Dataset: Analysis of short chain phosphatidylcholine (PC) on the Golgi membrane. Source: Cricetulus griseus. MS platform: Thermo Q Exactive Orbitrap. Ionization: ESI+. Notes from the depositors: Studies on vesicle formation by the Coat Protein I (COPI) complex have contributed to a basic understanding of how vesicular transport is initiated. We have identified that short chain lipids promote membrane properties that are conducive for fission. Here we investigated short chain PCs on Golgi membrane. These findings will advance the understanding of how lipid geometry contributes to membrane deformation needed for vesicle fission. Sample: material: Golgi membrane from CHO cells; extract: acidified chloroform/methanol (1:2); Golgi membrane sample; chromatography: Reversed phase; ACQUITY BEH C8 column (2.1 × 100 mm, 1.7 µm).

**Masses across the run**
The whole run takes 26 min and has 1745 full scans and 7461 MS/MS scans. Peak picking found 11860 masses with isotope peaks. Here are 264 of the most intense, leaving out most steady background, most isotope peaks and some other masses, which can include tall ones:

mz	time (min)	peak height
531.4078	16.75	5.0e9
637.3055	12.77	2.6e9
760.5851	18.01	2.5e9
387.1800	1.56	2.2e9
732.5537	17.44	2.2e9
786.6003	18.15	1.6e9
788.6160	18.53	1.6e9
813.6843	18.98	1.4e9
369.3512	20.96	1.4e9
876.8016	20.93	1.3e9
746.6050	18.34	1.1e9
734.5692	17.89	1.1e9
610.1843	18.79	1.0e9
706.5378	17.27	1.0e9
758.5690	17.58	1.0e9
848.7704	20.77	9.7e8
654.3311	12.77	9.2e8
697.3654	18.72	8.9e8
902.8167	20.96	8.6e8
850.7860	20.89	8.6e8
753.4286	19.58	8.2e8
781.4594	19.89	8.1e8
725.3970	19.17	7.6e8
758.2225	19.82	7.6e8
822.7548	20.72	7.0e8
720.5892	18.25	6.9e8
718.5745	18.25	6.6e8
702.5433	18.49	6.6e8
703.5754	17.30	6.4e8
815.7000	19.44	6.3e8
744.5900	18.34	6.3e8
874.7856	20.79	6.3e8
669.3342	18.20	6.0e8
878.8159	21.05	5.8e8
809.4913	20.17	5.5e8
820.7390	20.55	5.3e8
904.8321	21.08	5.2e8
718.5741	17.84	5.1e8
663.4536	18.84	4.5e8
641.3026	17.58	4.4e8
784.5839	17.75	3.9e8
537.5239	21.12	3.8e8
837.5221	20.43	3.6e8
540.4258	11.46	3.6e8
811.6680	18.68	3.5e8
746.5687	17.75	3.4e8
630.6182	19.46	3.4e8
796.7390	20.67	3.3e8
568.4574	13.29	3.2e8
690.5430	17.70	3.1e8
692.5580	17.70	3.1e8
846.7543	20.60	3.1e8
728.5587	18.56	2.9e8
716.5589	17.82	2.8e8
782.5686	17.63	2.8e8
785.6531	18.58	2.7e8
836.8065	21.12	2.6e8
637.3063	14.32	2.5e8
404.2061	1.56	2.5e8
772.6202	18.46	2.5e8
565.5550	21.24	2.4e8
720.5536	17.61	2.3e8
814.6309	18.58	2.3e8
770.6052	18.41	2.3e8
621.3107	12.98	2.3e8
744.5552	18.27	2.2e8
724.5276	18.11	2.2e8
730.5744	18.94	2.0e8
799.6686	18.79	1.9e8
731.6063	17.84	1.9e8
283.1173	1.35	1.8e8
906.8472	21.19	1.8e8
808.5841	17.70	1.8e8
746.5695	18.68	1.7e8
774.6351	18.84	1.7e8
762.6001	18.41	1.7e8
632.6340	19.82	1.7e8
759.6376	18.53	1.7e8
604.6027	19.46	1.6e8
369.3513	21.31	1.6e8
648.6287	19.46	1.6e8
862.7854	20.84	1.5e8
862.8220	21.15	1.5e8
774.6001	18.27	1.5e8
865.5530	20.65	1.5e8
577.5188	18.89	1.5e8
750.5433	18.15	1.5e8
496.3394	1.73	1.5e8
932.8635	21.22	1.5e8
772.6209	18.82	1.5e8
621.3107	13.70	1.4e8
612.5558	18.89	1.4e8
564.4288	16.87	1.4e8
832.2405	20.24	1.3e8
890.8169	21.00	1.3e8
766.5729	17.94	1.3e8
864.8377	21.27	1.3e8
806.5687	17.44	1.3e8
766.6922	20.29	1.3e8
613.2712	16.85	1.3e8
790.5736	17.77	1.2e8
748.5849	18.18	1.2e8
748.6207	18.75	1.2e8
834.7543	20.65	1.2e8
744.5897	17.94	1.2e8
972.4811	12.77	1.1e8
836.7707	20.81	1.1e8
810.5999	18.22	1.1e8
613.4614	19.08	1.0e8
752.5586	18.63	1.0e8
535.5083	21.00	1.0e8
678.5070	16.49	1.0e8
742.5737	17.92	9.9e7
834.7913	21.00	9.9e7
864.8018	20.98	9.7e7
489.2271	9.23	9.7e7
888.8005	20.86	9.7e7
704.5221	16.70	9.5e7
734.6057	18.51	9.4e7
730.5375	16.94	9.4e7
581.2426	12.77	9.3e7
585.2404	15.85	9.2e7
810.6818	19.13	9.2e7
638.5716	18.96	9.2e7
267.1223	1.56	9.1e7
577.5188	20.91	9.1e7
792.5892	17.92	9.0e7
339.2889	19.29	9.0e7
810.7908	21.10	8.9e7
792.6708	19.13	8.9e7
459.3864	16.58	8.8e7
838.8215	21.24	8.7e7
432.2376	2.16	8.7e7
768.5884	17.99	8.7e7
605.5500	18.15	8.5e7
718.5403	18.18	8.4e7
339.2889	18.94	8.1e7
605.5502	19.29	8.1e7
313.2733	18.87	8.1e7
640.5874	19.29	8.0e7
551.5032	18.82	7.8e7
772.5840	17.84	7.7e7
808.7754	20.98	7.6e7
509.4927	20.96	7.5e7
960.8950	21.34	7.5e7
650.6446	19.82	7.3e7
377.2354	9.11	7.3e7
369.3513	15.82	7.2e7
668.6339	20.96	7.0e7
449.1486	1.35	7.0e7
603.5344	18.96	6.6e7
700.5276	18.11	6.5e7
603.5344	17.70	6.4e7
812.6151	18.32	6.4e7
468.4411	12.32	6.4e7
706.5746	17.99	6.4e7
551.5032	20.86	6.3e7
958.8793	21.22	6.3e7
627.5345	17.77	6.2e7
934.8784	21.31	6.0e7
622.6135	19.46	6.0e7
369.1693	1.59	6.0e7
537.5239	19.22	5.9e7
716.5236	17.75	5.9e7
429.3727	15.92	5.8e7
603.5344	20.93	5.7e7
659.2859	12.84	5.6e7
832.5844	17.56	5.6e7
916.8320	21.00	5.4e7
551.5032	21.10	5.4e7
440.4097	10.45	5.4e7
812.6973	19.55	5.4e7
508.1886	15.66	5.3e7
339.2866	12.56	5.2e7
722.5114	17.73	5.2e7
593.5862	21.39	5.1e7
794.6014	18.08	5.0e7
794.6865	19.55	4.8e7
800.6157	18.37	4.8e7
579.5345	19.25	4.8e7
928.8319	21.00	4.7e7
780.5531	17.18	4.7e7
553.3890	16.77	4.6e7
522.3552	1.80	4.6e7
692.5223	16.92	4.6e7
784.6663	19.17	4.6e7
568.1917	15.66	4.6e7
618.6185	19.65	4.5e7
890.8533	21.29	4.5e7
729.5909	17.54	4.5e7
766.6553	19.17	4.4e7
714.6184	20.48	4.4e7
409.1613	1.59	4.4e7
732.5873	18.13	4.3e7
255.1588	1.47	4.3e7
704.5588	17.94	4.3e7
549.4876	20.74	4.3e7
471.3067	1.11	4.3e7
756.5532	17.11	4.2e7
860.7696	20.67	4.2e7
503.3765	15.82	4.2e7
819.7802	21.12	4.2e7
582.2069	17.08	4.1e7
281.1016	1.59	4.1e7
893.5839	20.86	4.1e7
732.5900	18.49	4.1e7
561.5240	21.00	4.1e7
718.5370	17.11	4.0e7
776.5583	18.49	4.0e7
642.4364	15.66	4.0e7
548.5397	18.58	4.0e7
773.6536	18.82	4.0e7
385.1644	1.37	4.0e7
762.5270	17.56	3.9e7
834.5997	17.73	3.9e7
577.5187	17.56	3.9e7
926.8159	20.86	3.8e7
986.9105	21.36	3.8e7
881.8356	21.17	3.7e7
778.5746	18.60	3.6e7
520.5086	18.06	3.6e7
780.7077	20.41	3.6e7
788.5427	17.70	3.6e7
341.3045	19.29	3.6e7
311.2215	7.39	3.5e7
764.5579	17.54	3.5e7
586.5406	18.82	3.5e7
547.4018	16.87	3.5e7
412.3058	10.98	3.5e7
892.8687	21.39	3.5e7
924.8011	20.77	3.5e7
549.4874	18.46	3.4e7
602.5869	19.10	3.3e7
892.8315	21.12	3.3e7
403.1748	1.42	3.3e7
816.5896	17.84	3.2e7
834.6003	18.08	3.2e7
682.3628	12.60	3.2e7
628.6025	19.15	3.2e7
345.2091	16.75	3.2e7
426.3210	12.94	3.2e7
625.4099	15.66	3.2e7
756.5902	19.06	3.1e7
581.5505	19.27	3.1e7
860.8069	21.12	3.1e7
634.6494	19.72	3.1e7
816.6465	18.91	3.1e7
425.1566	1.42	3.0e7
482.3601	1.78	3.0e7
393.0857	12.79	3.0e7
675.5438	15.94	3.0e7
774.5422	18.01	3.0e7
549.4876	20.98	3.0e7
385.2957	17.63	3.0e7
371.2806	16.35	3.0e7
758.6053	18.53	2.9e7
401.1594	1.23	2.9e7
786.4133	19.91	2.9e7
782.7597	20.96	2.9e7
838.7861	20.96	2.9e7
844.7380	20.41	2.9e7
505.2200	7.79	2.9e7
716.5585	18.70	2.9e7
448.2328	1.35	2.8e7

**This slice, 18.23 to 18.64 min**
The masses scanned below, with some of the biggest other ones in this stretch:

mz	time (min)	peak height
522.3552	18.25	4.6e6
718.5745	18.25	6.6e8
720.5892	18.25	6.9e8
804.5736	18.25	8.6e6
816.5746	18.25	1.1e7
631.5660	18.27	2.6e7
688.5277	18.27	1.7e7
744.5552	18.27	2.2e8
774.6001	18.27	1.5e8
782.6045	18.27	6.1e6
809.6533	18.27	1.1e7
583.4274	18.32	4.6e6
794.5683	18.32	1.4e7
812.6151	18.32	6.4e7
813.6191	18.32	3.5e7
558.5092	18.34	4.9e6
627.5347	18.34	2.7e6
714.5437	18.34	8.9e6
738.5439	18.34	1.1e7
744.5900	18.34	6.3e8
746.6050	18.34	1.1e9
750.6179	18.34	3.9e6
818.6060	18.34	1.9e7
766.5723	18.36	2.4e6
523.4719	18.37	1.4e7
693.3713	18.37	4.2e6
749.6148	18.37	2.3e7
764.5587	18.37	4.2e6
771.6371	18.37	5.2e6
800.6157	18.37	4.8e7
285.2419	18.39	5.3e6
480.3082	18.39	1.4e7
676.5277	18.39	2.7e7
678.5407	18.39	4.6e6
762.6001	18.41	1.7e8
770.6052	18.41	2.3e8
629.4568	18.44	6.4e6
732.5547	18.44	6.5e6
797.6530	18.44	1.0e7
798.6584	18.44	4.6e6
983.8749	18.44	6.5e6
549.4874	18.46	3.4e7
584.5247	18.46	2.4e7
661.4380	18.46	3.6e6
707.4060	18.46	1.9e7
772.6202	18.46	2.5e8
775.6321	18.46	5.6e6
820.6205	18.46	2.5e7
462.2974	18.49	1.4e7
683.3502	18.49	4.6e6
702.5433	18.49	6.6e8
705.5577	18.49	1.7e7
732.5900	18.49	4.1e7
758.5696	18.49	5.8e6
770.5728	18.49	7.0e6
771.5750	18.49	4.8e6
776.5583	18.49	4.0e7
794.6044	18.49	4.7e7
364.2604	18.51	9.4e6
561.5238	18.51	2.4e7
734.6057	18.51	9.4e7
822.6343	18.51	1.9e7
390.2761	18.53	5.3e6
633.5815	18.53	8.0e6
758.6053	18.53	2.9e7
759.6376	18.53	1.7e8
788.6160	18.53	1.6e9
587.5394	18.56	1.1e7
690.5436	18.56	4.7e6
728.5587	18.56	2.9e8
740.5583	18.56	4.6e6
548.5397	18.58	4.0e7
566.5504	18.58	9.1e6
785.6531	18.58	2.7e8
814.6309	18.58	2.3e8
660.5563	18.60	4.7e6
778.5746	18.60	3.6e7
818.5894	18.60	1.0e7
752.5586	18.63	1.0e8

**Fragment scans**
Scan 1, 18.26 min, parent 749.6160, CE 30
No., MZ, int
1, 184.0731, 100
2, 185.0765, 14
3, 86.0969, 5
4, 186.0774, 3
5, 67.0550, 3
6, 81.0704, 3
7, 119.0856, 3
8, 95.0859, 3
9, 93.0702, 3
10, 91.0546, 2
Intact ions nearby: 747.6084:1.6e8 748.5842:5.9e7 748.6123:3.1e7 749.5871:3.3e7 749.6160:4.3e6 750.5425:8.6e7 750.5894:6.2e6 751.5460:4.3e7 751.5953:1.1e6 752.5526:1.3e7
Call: Tentatively the lipid PC O-33:1 (C41H82NO7P, [M+NH4]+). Another ion of the same compound would help confirm this. (p = 0.58) The spectrum may be mixed.
Assigned peaks: 184.0731 C5H15NO4P+ | 86.0969 C5H12N+

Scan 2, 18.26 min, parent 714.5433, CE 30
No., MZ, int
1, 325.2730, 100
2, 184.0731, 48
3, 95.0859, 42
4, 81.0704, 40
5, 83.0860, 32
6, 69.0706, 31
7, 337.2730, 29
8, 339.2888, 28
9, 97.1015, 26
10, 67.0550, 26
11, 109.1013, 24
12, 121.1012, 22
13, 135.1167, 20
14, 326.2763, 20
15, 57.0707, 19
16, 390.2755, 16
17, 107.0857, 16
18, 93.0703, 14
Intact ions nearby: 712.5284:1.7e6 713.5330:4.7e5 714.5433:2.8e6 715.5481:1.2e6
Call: The ion is C40H77NO7P+. (p = 0.99).
Assigned peaks: 339.2888 C21H39O3+ | 184.0731 C5H15NO4P+ | 135.1167 C10H15+ | 121.1012 C9H13+ | 109.1013 C8H13+ | 107.0857 C8H11+ | 97.1015 C7H13+ | 95.0859 C7H11+ | 93.0703 C7H9+ | 83.0860 C6H11+ | 81.0704 C6H9+ | 69.0706 C5H9+ | 67.0550 C5H7+ | 57.0707 C4H9+

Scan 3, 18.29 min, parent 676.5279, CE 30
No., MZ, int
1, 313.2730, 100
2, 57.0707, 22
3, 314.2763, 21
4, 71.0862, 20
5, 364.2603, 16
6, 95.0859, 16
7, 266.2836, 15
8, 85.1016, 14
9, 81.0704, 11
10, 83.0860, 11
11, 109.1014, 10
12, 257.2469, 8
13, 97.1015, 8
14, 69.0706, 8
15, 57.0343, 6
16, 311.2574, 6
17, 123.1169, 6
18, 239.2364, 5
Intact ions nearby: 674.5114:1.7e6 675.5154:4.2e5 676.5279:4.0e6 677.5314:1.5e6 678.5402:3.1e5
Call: The ion is C37H75NO7P+.

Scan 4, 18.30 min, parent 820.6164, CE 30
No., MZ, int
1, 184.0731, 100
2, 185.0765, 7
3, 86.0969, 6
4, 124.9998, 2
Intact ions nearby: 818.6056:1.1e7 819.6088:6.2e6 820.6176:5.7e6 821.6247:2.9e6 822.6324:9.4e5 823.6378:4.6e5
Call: C48H87NO7P+; most likely C48H86NO7P as [M+H]+. No structure assigned. (p = 0.85). Class: Glycerophospholipids.
Assigned peaks: 184.0731 C5H15NO4P+ | 86.0969 C5H12N+

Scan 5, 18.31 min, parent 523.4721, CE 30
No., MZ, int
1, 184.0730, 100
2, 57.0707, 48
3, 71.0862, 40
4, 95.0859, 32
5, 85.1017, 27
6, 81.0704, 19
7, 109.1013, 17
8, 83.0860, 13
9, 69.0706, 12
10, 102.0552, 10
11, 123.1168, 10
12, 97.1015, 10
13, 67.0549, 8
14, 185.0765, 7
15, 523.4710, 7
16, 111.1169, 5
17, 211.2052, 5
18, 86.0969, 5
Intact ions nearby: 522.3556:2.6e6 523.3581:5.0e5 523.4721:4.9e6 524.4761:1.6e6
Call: Fragments with one fitting formula: 111.1169 C8H15+, 109.1013 C8H13+, 102.0552 C4H8NO2+, 97.1015 C7H13+, 95.0859 C7H11+, 85.1017 C6H13+, 83.0860 C6H11+, 81.0704 C6H9+, 71.0862 C5H11+, 69.0706 C5H9+, 67.0549 C5H7+. No formula scored well. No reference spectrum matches.

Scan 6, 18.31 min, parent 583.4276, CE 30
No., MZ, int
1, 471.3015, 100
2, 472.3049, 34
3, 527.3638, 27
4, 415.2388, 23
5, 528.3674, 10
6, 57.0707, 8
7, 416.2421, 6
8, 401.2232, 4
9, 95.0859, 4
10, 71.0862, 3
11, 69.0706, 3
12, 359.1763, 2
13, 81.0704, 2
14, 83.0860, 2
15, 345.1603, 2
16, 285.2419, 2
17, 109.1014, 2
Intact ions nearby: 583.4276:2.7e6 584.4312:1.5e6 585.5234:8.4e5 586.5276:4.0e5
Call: C37H60O3P+; most likely C37H59O3P as [M+H]+. No structure assigned. (p = 0.79). Class: Benzene and substituted derivatives.
Ranked candidates for C37H59O3P [M+H]+: 0.18 CCCCC(CC)COP1Oc2c(cc(C(C)(C)C)cc2C(C)(C)C)Cc2cc(C(C)(C)C)cc(C(C)(C)C)c2O1 | 0.11 CCCCCCCCOP1Oc2c(cc(C(C)(C)C)cc2C(C)(C)C)Cc2cc(C(C)(C)C)cc(C(C)(C)C)c2O1 | 0.03 CCCCCCCCOc1c(C(C)(C)C)cc(C(C)(C)C)c2c1Cc1cc(C(C)(C)C)cc(C(C)(C)C)c1OPO2 | 0.68 none of these
Assigned peaks: 527.3638 C33H52O3P+ (loss of C4H8) | 471.3015 C29H44O3P+ | 57.0707 C4H9+

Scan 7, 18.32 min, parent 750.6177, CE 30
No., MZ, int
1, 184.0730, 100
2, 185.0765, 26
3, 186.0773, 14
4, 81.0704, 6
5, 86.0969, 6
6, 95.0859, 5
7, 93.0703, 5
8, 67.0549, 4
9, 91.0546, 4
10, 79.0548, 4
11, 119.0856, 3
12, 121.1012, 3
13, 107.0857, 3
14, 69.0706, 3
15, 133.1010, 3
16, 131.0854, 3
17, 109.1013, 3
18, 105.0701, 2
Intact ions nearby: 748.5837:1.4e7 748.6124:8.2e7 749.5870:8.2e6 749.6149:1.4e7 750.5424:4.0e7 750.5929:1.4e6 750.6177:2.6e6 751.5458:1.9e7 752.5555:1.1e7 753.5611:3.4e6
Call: Fragments with one fitting formula: 86.0969 C5H12N+, 81.0704 C6H9+. No formula scored well. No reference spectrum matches. The spectrum may be mixed.

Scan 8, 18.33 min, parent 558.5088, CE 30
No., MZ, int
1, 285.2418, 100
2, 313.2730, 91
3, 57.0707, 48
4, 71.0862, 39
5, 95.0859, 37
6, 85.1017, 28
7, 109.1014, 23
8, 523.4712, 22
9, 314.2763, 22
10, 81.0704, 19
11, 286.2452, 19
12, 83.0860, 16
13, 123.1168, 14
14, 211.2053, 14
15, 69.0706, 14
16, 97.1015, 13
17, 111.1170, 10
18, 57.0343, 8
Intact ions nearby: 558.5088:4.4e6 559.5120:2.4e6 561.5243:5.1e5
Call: DG 14:0_16:0, C33H64O5, [M+NH4]+; diacylglycerol by its class-specific fragments.
Assigned peaks: 523.4712 C33H63O4+ (loss of H2O + NH3) | 211.2053 C14H27O+ | 111.1170 C8H15+ | 109.1014 C8H13+ | 97.1015 C7H13+ | 95.0859 C7H11+ | 85.1017 C6H13+ | 83.0860 C6H11+ | 81.0704 C6H9+ | 71.0862 C5H11+ | 69.0706 C5H9+ | 57.0707 C4H9+ | 57.0343 C3H5O+

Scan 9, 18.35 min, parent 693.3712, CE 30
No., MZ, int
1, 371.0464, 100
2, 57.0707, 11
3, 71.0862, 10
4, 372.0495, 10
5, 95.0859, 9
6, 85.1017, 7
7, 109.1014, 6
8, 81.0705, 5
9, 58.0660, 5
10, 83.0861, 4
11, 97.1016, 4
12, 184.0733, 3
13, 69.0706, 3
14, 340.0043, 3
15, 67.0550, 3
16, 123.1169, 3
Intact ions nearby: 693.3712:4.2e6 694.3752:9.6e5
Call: Fragments with one fitting formula: 109.1014 C8H13+, 95.0859 C7H11+, 85.1017 C6H13+, 81.0705 C6H9+, 71.0862 C5H11+. No formula scored well. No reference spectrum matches.

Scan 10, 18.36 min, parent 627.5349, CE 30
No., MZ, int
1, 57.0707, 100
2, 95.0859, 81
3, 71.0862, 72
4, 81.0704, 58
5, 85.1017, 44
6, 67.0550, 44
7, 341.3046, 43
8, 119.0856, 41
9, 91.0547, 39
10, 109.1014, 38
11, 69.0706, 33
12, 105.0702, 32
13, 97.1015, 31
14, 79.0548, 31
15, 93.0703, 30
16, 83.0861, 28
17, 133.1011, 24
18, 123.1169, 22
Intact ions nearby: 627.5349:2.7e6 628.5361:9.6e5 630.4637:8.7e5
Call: Tentative composition C41H71O4+. (p = 0.51).
Assigned peaks: 341.3046 C21H41O3+ | 133.1011 C10H13+ | 119.0856 C9H11+ | 109.1014 C8H13+ | 105.0702 C8H9+ | 97.1015 C7H13+ | 95.0859 C7H11+ | 93.0703 C7H9+ | 91.0547 C7H7+ | 85.1017 C6H13+ | 83.0861 C6H11+ | 81.0704 C6H9+ | 79.0548 C6H7+ | 71.0862 C5H11+ | 69.0706 C5H9+ | 67.0550 C5H7+ | 57.0707 C4H9+

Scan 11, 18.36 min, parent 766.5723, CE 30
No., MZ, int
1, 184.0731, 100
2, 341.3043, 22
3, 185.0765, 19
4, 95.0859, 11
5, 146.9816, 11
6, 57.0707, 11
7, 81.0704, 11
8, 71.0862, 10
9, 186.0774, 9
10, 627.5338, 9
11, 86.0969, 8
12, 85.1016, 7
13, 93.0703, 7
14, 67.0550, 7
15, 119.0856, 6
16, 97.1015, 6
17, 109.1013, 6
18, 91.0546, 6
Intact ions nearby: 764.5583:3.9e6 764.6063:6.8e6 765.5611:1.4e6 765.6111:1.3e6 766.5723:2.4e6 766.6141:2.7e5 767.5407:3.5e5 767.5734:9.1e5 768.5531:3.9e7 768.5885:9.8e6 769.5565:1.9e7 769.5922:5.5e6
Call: Tentative composition C44H81NO7P+. (p = 0.75).
Assigned peaks: 627.5338 C41H71O4+ | 184.0731 C5H15NO4P+ | 119.0856 C9H11+ | 109.1013 C8H13+ | 97.1015 C7H13+ | 95.0859 C7H11+ | 93.0703 C7H9+ | 91.0546 C7H7+ | 86.0969 C5H12N+ | 85.1016 C6H13+ | 81.0704 C6H9+ | 71.0862 C5H11+ | 67.0550 C5H7+ | 57.0707 C4H9+

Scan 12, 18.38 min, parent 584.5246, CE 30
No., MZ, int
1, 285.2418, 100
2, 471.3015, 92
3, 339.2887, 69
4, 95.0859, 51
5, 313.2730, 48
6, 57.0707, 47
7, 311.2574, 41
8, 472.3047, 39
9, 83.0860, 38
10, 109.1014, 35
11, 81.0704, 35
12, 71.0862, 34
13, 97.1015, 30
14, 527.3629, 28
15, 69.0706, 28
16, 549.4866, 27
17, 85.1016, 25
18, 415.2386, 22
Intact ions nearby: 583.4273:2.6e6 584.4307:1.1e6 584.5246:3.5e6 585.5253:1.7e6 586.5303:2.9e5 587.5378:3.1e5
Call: Lipid: DG 32:1 (C35H66O5, [M+NH4]+).
Assigned peaks: 109.1014 C8H13+ | 97.1015 C7H13+ | 95.0859 C7H11+ | 85.1016 C6H13+ | 83.0860 C6H11+ | 81.0704 C6H9+ | 71.0862 C5H11+ | 69.0706 C5H9+ | 57.0707 C4H9+

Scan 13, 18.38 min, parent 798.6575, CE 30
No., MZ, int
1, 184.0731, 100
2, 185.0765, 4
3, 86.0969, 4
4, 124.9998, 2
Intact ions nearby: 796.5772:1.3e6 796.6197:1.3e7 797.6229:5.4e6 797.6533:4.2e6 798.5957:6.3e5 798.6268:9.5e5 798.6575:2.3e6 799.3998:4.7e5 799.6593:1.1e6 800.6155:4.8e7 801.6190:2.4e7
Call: [M+H]+ of SM 41:3;O2, C46H89N2O6P. What was isolated is the M+1 isotope of that ion. (p = 0.91)

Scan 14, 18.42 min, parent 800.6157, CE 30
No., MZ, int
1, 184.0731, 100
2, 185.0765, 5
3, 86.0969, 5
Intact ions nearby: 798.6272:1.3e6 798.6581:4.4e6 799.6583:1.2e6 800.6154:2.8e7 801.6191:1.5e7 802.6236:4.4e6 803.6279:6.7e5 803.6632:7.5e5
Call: The ion is C45H87NO8P+. (p = 1.00). Class: Glycerophospholipids.
Assigned peaks: 184.0731 C5H15NO4P+ | 86.0969 C5H12N+

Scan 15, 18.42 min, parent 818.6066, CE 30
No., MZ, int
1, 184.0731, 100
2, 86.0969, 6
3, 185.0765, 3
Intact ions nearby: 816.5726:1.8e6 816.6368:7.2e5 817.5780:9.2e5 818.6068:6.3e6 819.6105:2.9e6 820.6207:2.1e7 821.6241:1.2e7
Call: C48H85NO7P+; most likely C48H84NO7P as [M+H]+. No structure assigned. (p = 0.89). Class: Glycerophospholipids.
Assigned peaks: 184.0731 C5H15NO4P+ | 86.0969 C5H12N+

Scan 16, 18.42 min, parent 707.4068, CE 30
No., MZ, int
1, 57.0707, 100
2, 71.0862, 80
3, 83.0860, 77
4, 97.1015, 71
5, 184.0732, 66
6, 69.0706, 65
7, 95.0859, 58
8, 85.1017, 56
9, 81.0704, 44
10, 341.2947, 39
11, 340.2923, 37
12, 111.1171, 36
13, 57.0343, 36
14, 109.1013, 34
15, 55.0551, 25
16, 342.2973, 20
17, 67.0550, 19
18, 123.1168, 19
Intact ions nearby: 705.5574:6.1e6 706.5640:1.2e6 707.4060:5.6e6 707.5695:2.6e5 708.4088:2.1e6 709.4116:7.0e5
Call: Fragments with one fitting formula: 111.1171 C8H15+, 109.1013 C8H13+, 97.1015 C7H13+, 95.0859 C7H11+, 85.1017 C6H13+, 83.0860 C6H11+, 81.0704 C6H9+, 71.0862 C5H11+, 69.0706 C5H9+, 67.0550 C5H7+. No formula scored well. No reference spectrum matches.

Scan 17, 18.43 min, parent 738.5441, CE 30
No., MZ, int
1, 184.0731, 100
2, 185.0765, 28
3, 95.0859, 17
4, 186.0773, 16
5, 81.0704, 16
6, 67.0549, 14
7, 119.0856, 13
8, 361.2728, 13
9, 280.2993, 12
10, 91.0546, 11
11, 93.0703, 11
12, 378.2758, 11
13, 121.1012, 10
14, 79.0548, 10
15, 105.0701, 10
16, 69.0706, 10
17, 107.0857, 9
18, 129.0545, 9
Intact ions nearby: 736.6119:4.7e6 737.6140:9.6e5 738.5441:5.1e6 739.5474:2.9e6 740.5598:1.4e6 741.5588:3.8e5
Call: Lipid: PC O-34:5 (C42H76NO7P, [M+H]+). Sum composition; the individual chains are not resolved.
Assigned peaks: 378.2758 C23H38O4+• | 280.2993 C19H38N+ | 184.0731 C5H15NO4P+ | 129.0545 C6H9O3+ | 121.1012 C9H13+ | 119.0856 C9H11+ | 107.0857 C8H11+ | 105.0701 C8H9+ | 95.0859 C7H11+ | 93.0703 C7H9+ | 91.0546 C7H7+ | 81.0704 C6H9+ | 79.0548 C6H7+ | 69.0706 C5H9+ | 67.0549 C5H7+

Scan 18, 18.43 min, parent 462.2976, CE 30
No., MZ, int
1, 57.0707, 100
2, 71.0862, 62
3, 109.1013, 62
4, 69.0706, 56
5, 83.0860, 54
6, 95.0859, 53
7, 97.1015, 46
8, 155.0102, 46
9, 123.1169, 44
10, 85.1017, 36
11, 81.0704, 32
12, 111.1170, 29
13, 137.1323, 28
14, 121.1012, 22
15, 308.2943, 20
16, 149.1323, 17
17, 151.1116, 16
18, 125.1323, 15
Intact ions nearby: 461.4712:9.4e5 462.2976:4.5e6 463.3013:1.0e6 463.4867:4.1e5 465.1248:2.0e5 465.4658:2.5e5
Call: Tentatively the lipid LPE 18:1 (C23H46NO7P, [M+H-H2O]+). Another ion of the same compound would help confirm this. (p = 0.54).
Assigned peaks: 308.2943 C20H38NO+ | 155.0102 C3H8O5P+ | 151.1116 C10H15O+ | 149.1323 C11H17+ | 137.1323 C10H17+ | 125.1323 C9H17+ | 121.1012 C9H13+ | 111.1170 C8H15+ | 109.1013 C8H13+ | 97.1015 C7H13+ | 95.0859 C7H11+ | 85.1017 C6H13+ | 83.0860 C6H11+ | 81.0704 C6H9+ | 71.0862 C5H11+ | 69.0706 C5H9+ | 57.0707 C4H9+

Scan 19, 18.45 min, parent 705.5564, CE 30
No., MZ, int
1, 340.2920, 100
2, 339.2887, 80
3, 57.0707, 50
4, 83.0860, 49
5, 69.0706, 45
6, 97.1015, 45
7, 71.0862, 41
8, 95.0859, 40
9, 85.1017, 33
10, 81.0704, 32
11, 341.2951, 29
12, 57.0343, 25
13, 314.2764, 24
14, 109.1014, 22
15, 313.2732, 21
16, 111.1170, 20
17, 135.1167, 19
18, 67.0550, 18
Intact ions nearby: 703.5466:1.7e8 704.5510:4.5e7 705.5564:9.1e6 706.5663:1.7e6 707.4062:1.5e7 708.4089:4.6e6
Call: Fragments with one fitting formula: 135.1167 C10H15+, 111.1170 C8H15+, 109.1014 C8H13+, 97.1015 C7H13+, 95.0859 C7H11+, 85.1017 C6H13+, 83.0860 C6H11+, 81.0704 C6H9+, 71.0862 C5H11+, 69.0706 C5H9+, 67.0550 C5H7+. No formula scored well. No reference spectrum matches.

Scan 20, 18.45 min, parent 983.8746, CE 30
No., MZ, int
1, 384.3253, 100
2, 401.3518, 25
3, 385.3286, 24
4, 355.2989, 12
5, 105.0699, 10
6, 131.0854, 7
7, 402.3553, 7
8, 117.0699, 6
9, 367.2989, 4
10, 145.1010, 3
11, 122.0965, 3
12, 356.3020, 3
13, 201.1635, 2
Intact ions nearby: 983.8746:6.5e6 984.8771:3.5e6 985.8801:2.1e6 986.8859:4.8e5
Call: Fragments with one fitting formula: 131.0854 C10H11+, 117.0699 C9H9+, 105.0699 C8H9+. No formula scored well. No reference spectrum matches.

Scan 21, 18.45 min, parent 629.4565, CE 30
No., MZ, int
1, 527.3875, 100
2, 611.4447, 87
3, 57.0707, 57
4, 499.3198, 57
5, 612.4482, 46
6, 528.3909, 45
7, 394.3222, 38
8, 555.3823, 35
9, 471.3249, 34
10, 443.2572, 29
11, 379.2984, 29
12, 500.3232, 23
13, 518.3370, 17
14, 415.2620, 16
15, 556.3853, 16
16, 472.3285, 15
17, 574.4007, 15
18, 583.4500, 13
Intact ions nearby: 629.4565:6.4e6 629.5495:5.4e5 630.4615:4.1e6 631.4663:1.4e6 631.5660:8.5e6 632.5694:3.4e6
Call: No formula scored well. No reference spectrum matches.

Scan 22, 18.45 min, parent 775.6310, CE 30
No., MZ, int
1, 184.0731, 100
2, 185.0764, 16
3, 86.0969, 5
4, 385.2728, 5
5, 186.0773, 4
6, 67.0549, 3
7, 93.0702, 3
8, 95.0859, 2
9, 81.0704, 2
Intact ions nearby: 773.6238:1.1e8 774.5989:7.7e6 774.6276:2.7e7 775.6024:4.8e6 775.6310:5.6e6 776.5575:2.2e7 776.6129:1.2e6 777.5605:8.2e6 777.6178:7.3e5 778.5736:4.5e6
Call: Probably SM 38:1;O3, C43H88N2O7P, as [M]+. (p = 0.83).
Assigned peaks: 385.2728 C18H42O6P+ | 184.0731 C5H15NO4P+ | 86.0969 C5H12N+

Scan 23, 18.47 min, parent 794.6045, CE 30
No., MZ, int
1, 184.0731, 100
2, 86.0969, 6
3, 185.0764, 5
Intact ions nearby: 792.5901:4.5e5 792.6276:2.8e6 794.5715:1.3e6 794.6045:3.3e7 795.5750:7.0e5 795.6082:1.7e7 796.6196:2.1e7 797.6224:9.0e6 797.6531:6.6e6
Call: C46H85NO7P+; most likely C46H84NO7P as [M+H]+. No structure assigned. (p = 0.96).
Assigned peaks: 184.0731 C5H15NO4P+ | 86.0969 C5H12N+

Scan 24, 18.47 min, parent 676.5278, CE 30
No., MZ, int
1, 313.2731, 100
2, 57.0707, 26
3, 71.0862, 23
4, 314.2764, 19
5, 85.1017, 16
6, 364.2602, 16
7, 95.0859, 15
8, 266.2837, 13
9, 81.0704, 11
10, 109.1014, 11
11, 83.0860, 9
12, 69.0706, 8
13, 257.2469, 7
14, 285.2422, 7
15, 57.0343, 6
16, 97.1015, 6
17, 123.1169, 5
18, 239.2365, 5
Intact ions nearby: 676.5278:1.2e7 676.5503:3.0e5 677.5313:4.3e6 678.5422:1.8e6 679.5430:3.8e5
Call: The ion is C37H75NO7P+.

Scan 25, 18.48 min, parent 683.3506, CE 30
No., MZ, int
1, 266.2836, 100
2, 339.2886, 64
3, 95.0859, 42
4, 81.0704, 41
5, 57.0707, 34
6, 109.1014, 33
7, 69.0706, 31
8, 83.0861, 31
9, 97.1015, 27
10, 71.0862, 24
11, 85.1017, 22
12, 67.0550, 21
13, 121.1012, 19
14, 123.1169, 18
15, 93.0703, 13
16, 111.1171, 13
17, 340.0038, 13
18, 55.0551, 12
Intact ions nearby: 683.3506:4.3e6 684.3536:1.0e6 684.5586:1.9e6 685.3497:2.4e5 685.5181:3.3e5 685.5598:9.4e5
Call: Fragments with one fitting formula: 121.1012 C9H13+, 111.1171 C8H15+, 109.1014 C8H13+, 97.1015 C7H13+, 95.0859 C7H11+, 93.0703 C7H9+, 85.1017 C6H13+, 83.0861 C6H11+, 81.0704 C6H9+, 71.0862 C5H11+, 69.0706 C5H9+, 67.0550 C5H7+. No formula scored well. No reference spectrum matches.

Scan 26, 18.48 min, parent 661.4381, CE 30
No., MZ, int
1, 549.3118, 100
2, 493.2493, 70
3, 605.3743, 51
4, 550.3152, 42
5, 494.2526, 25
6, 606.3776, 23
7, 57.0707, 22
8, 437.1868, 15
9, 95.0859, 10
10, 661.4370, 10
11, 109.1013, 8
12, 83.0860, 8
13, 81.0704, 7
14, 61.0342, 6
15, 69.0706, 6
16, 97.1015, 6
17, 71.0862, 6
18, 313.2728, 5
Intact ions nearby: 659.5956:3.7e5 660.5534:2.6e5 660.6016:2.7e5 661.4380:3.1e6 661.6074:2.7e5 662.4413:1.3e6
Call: Fragments with one fitting formula: 109.1013 C8H13+, 97.1015 C7H13+, 95.0859 C7H11+, 83.0860 C6H11+, 81.0704 C6H9+, 71.0862 C5H11+, 69.0706 C5H9+. No formula scored well. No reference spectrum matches.

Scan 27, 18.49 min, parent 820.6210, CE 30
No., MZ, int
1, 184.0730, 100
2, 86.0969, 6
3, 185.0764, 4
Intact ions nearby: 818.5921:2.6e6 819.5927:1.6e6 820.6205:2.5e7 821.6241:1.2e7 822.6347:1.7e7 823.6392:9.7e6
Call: [M+H]+ of PC O-40:6, C48H86NO7P (rule-based lipid annotation).
Assigned peaks: 184.0730 C5H15NO4P+ | 86.0969 C5H12N+

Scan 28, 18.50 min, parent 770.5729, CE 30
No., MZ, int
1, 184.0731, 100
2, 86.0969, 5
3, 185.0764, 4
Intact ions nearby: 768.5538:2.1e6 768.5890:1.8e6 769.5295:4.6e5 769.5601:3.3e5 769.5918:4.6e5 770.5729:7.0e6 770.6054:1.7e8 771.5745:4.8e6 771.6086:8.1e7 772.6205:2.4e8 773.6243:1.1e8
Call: C43H81NO8P+; most likely C43H80NO8P as [M+H]+. No structure assigned. (p = 0.98).
Assigned peaks: 184.0731 C5H15NO4P+ | 86.0969 C5H12N+

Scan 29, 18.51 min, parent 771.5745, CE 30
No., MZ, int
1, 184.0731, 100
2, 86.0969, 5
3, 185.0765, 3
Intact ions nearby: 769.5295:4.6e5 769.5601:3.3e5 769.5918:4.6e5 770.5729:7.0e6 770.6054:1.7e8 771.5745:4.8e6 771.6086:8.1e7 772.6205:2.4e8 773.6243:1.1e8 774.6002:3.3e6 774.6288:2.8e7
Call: Tentative composition C43H81NO8P+. The spectrum may be mixed.

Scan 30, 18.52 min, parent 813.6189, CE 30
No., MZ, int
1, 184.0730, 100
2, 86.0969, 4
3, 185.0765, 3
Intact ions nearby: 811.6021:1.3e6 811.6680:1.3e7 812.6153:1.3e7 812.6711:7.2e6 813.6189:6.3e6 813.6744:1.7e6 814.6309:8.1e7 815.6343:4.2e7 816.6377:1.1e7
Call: Probably PC 38:3, C46H86NO8P, as [M+H]+. What was isolated is the M+1 isotope of that ion. (p = 0.88)

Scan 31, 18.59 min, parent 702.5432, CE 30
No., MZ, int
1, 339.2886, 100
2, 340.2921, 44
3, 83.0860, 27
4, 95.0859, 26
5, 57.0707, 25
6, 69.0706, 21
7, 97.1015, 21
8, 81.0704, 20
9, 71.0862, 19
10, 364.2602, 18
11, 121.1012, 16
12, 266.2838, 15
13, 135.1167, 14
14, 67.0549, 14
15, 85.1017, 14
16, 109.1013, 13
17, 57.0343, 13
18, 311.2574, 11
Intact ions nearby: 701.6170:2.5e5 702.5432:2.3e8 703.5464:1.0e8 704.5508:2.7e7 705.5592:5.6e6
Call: The ion is C39H77NO7P+. (p = 1.00).
Assigned peaks: 364.2602 C22H36O4+• | 266.2838 C18H36N+ | 135.1167 C10H15+ | 121.1012 C9H13+ | 109.1013 C8H13+ | 97.1015 C7H13+ | 95.0859 C7H11+ | 85.1017 C6H13+ | 83.0860 C6H11+ | 81.0704 C6H9+ | 71.0862 C5H11+ | 69.0706 C5H9+ | 67.0549 C5H7+ | 57.0707 C4H9+ | 57.0343 C3H5O+

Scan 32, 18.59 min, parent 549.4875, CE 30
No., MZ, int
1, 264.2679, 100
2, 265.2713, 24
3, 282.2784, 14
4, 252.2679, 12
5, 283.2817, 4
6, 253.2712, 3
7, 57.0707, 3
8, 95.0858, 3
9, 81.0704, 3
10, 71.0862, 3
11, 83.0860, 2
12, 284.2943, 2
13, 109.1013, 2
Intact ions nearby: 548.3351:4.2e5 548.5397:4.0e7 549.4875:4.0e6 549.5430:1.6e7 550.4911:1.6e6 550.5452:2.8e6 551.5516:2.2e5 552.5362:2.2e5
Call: This mass peaks at the same time as that of scan 12, and together they fit one molecule, C35H66O5, as [M+NH4]+ there and [M+H-H2O]+ here. The ion is then C35H65O4+.

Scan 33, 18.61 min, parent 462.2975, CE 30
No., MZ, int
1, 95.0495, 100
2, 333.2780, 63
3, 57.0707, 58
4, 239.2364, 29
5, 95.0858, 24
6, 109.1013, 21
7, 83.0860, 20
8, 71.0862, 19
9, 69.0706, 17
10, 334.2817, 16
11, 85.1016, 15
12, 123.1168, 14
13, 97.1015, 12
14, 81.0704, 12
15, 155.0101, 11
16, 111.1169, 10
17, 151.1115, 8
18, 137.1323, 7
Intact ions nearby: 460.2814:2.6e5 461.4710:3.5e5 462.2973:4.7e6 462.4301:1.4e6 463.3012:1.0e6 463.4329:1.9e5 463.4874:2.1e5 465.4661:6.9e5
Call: Fragments with one fitting formula: 137.1323 C10H17+, 111.1169 C8H15+, 109.1013 C8H13+, 97.1015 C7H13+, 95.0858 C7H11+, 95.0495 C6H7O+, 85.1016 C6H13+, 83.0860 C6H11+, 81.0704 C6H9+, 71.0862 C5H11+, 69.0706 C5H9+. No formula scored well. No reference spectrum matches.

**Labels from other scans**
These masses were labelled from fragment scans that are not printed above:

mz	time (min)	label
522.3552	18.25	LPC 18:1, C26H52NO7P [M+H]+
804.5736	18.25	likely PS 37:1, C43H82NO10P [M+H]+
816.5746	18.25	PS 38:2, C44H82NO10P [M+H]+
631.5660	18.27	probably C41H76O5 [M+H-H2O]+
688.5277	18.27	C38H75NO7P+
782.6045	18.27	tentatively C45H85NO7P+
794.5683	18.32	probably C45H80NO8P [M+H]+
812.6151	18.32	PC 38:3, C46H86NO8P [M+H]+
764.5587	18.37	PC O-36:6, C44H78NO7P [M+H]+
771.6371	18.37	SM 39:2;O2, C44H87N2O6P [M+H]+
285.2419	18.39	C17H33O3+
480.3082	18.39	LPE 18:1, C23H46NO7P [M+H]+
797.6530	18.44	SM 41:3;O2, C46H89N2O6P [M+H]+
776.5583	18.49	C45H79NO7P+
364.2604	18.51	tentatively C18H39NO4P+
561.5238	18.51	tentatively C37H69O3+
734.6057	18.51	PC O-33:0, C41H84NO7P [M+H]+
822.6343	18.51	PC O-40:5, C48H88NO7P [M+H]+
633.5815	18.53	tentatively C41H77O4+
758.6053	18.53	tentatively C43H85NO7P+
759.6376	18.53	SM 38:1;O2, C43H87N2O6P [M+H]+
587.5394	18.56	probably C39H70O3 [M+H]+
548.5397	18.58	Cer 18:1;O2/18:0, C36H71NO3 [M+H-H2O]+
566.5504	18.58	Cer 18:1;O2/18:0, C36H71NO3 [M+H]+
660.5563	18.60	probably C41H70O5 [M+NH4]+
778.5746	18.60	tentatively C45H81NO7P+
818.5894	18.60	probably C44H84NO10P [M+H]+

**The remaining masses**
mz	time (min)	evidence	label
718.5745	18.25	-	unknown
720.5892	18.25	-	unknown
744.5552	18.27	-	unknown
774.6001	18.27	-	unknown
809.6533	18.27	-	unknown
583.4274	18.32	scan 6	probably C37H59O3P [M+H]+
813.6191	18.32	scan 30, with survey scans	probably an isotope peak of 812.6151
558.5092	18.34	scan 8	DG 14:0_16:0, C33H64O5 [M+NH4]+
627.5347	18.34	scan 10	tentatively C41H71O4+
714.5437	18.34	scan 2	C40H77NO7P+
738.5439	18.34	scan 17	PC O-34:5, C42H76NO7P [M+H]+
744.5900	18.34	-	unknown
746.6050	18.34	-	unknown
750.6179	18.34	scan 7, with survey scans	probably an isotope peak of 746.6050
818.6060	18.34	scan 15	probably C48H84NO7P [M+H]+
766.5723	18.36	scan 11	tentatively C44H81NO7P+
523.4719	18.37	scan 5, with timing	probably [M+H-H2O]+ of the molecule that gives 558.5092 (DG 14:0_16:0)
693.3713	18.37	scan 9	unknown
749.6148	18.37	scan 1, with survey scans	probably an isotope peak of 746.6050, and not the ion that its scan alone suggests
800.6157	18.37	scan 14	C45H87NO8P+
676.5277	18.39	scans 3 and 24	probably C37H75NO7P+
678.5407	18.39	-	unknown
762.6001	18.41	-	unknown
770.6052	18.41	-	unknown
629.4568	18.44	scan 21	unknown
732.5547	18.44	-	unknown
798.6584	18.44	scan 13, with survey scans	probably an isotope peak of 797.6530
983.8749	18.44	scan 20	unknown
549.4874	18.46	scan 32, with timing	probably [M+H-H2O]+ of the molecule that gives 584.5247 (DG 32:1)
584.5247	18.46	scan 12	DG 32:1, C35H66O5 [M+NH4]+
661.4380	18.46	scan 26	unknown
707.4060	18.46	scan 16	unknown
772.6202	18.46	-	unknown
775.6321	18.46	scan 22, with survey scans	probably an isotope peak of 772.6202, and not the ion that its scan alone suggests
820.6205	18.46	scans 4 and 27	PC O-40:6, C48H86NO7P [M+H]+
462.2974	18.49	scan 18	tentatively LPE 18:1, C23H46NO7P [M+H-H2O]+
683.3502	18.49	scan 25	unknown
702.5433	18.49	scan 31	C39H77NO7P+
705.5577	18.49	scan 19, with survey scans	probably an isotope peak of 702.5433
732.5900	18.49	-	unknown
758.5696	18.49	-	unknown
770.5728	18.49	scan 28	probably C43H80NO8P [M+H]+
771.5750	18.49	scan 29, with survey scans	probably an isotope peak of 770.5728
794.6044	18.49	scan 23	probably C46H84NO7P [M+H]+
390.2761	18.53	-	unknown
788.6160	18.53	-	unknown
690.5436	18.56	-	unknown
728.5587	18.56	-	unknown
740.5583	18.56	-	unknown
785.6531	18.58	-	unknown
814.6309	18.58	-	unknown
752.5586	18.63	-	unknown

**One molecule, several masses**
- At 18.34 min, 2 masses probably come from one molecule, DG 14:0_16:0 (C33H64O5): 558.5092 [M+NH4]+ and 523.4719 [M+H-H2O]+.
- At 18.46 min, 2 masses probably come from one molecule, DG 32:1 (C35H66O5): 584.5247 [M+NH4]+ and 549.4874 [M+H-H2O]+.